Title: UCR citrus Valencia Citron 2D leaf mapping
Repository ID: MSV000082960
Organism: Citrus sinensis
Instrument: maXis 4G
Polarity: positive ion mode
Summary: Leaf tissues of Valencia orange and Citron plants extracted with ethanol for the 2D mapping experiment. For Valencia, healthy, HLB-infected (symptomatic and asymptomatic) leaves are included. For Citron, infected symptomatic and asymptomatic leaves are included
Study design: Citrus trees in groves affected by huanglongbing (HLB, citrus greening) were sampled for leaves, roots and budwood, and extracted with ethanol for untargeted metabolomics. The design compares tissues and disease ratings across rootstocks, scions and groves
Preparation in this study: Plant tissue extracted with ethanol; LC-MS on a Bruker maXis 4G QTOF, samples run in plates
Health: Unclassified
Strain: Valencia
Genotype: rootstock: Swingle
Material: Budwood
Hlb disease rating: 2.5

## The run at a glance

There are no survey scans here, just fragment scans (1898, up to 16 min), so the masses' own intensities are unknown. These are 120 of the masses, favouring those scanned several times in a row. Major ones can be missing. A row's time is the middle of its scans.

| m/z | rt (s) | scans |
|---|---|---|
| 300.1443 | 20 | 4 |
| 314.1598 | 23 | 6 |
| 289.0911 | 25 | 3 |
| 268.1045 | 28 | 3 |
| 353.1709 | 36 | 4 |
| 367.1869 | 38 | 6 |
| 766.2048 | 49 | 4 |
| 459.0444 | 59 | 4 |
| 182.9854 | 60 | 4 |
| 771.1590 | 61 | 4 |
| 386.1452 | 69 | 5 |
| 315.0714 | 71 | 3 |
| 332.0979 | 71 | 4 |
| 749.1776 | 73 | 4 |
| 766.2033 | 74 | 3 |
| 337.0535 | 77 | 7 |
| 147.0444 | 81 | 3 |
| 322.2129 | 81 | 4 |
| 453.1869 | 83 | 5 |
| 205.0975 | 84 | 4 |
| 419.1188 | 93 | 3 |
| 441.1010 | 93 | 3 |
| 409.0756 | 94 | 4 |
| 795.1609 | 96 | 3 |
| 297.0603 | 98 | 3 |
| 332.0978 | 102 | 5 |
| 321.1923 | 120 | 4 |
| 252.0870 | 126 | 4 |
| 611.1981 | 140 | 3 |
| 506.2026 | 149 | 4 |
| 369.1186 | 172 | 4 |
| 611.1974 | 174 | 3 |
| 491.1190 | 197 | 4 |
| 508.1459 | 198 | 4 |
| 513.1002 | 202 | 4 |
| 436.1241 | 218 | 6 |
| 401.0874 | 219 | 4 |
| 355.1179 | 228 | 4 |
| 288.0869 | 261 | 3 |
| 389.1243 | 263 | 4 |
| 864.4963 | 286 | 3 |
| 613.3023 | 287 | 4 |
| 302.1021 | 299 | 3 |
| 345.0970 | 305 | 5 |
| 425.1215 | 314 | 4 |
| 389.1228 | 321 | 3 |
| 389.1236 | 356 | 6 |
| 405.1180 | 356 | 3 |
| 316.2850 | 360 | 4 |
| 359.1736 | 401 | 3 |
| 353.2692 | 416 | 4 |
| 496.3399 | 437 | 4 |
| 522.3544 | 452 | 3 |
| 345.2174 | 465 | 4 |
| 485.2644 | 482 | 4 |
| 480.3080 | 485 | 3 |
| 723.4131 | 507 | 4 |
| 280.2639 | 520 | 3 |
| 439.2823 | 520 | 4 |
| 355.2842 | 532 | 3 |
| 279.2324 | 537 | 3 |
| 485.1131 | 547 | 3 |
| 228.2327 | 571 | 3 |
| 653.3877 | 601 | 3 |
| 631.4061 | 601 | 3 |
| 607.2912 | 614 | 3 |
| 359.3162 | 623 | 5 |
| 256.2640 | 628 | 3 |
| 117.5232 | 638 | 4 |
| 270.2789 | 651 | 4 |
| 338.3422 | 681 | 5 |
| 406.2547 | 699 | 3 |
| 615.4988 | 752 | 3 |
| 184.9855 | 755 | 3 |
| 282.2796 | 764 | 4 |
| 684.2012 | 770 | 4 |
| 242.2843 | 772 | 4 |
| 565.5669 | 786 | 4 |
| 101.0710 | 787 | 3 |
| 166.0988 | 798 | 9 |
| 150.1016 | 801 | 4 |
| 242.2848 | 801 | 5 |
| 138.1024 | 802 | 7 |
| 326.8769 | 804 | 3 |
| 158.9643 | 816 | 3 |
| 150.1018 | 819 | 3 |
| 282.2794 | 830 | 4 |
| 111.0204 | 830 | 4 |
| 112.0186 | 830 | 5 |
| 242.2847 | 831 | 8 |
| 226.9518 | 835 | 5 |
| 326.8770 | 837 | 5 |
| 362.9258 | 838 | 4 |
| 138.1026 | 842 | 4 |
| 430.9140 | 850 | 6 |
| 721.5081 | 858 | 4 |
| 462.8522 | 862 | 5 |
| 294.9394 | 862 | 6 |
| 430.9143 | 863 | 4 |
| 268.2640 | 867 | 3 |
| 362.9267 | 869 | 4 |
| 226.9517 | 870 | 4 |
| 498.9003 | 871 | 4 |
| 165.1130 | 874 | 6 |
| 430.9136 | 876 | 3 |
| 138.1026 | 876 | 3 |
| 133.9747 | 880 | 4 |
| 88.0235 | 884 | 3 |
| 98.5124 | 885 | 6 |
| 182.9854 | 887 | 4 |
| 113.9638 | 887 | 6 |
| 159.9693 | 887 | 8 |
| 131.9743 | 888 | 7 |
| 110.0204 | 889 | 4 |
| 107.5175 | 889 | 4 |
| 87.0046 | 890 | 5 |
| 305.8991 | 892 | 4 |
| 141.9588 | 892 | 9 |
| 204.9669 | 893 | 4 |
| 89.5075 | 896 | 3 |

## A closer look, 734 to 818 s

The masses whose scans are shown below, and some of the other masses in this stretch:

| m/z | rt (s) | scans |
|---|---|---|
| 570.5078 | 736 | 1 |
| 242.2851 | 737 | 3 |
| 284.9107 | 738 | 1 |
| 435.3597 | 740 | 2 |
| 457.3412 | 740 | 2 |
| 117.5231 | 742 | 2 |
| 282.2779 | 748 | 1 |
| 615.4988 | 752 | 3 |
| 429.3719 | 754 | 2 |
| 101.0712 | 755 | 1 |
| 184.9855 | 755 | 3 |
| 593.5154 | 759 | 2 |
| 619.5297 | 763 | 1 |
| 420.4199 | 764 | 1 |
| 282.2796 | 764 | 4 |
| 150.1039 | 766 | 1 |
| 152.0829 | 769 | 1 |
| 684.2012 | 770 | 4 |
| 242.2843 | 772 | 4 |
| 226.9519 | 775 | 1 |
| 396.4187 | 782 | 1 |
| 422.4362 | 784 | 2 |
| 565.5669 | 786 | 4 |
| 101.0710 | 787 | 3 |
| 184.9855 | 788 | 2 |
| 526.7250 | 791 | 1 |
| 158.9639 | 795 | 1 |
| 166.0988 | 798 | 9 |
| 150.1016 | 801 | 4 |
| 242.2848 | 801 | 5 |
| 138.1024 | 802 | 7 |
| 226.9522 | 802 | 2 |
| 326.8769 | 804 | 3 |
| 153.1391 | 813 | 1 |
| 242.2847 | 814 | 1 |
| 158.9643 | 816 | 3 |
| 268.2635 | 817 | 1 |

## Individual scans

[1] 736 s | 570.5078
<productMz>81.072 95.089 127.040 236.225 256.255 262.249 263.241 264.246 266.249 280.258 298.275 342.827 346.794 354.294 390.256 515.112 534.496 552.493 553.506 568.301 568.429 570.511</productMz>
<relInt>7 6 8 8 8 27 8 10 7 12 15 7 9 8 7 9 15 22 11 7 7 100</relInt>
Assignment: Assigned ions: 298.275 C18H36NO2+, 266.249 C17H32NO+, 127.040 C6H7O3+. Tentative composition C34H68NO5+.

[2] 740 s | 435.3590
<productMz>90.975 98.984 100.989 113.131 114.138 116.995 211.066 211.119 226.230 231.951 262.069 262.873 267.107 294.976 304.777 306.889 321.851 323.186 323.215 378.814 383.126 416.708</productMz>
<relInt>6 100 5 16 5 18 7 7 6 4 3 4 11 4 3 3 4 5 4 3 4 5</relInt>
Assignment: The ion is C24H52O4P+. Class: Organic phosphoric acids and derivatives.
Structure candidates for C24H51O4P [M+H]+, most likely first:
  0.28 Tris(2-ethylhexyl)phosphate, CCCCC(CC)COP(=O)(OCC(CC)CCCC)OCC(CC)CCCC
  0.72 something else

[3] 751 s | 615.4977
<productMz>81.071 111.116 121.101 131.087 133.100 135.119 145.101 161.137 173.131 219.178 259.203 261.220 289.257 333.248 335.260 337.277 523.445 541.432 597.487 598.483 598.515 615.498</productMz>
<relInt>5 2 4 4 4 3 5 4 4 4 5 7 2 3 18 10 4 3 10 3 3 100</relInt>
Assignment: Fragments: 597.487 C39H65O4+, 337.277 C21H37O3+, 335.260 C21H35O3+, 261.220 C18H29O+. Tentative composition C39H67O5+.

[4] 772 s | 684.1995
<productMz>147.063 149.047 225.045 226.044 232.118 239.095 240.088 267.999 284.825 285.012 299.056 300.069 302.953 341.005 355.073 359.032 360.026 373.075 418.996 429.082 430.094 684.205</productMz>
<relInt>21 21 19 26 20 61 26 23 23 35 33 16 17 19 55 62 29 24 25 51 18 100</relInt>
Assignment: Reads as siloxane background ion. This scan alone may not settle the call.

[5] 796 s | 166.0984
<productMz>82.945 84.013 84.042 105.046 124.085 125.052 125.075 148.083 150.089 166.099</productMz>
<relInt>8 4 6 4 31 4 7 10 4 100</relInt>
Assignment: Tentative composition C8H12N3O+. This scan alone may not settle the call.

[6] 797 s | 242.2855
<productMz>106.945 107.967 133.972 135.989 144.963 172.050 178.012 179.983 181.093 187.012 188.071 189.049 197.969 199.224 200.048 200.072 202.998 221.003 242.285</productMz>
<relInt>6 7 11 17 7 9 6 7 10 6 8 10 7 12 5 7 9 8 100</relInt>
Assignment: Tentative composition C16H36N+. This scan alone may not settle the call.

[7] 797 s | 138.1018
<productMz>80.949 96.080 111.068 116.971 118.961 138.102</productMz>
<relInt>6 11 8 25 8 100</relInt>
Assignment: The ion is C7H12N3+. This scan alone may not settle the call.

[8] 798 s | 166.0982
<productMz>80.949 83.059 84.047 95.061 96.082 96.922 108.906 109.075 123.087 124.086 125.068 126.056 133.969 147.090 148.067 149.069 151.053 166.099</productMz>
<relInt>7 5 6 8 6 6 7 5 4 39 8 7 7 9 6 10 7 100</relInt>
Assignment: The ion is C8H12N3O+. This scan alone may not settle the call.

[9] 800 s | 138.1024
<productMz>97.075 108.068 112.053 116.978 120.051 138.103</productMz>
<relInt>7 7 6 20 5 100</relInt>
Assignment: Tentative composition C7H12N3+.

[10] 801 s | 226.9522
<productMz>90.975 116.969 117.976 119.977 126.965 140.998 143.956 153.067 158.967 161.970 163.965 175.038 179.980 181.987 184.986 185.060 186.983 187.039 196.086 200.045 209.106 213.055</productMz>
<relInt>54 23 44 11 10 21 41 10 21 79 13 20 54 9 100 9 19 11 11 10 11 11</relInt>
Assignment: Reads as salt cluster ion.

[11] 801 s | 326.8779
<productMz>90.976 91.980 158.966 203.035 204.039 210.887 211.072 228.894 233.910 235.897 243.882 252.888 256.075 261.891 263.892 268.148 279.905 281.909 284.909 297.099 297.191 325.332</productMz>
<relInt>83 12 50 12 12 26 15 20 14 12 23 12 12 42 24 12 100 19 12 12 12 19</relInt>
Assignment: Reads as inorganic or metal-containing ion. This scan alone may not settle the call.

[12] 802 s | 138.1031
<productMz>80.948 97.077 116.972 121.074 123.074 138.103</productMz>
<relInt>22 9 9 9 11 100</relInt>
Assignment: Tentative composition C7H12N3+.

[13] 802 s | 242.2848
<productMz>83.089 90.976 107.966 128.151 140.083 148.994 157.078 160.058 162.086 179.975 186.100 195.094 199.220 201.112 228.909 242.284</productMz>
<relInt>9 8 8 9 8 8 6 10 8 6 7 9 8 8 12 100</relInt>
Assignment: Tentative composition C16H36N+. This scan alone may not settle the call.

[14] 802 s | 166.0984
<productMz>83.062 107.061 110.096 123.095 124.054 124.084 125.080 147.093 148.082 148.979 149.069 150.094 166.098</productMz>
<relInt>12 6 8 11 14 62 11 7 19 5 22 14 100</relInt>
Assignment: The ion is C8H12N3O+. This scan alone may not settle the call.

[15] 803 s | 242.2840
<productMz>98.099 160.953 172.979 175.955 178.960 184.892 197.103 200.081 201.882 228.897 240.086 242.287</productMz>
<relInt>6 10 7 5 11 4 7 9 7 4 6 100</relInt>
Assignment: Tentative composition C16H36N+.

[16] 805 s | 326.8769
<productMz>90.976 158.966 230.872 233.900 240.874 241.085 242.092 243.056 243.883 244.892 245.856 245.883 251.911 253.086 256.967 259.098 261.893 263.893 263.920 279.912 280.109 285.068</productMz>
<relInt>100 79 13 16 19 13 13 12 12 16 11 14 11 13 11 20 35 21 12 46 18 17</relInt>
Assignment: Reads as inorganic or metal-containing ion. This scan alone may not settle the call.

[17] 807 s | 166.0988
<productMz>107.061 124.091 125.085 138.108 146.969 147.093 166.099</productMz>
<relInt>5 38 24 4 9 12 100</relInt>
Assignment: Tentative composition C8H12N3O+. This scan alone may not settle the call.

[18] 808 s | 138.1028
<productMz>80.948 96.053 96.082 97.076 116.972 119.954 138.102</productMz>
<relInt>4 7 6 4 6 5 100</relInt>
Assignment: Tentative composition C7H12N3+. This scan alone may not settle the call.

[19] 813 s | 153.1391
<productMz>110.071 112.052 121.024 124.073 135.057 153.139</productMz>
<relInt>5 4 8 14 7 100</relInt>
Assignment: Tentative composition C9H17N2+. This scan alone may not settle the call.

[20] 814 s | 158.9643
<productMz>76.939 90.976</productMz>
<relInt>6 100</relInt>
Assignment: Reads as salt cluster ion. This scan alone may not settle the call.

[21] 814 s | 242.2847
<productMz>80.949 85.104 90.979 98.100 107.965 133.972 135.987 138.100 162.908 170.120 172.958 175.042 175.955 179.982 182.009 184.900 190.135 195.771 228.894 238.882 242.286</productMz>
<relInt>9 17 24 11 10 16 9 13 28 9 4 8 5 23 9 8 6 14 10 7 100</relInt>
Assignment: Tentative composition C16H36N+. Some main peaks are unassigned, so the spectrum may be mixed.

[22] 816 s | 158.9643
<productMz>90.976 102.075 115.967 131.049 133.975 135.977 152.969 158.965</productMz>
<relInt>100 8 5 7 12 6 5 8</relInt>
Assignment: Reads as salt cluster ion. This scan alone may not settle the call.

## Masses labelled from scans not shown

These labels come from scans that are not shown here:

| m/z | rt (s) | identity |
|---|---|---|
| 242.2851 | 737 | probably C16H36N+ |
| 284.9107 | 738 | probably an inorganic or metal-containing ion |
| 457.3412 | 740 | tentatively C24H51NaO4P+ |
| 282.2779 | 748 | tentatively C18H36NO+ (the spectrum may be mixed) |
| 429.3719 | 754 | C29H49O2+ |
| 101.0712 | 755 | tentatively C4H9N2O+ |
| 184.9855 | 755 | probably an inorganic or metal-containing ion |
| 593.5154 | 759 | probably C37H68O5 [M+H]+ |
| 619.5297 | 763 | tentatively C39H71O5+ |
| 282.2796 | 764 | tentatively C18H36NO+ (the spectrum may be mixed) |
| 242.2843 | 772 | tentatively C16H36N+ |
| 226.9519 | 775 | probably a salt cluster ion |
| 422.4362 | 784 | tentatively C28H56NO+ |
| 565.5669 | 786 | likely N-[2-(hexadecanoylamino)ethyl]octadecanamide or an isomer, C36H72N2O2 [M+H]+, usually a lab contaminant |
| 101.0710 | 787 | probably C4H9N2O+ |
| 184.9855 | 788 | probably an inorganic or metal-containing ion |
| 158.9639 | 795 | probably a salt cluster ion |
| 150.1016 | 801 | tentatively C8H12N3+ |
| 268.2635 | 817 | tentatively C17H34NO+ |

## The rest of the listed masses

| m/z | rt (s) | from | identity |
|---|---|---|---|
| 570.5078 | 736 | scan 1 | tentatively C34H68NO5+ |
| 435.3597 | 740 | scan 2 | C24H52O4P+ |
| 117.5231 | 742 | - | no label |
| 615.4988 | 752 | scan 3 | tentatively C39H67O5+ |
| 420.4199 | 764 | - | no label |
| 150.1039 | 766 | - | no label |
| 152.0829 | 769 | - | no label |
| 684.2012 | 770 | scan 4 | probably a siloxane background ion |
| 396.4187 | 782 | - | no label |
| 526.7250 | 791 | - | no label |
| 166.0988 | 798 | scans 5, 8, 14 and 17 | tentatively C8H12N3O+ |
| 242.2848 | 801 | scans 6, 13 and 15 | tentatively C16H36N+ |
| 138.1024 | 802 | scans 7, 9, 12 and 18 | probably C7H12N3+ |
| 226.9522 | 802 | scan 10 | probably a salt cluster ion |
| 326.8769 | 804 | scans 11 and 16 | probably an inorganic or metal-containing ion |
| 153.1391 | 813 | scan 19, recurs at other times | tentatively C9H17N2+ (perhaps background, or a peak's tail) |
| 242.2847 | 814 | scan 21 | tentatively C16H36N+ (the spectrum may be mixed) |
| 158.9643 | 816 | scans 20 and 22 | probably a salt cluster ion |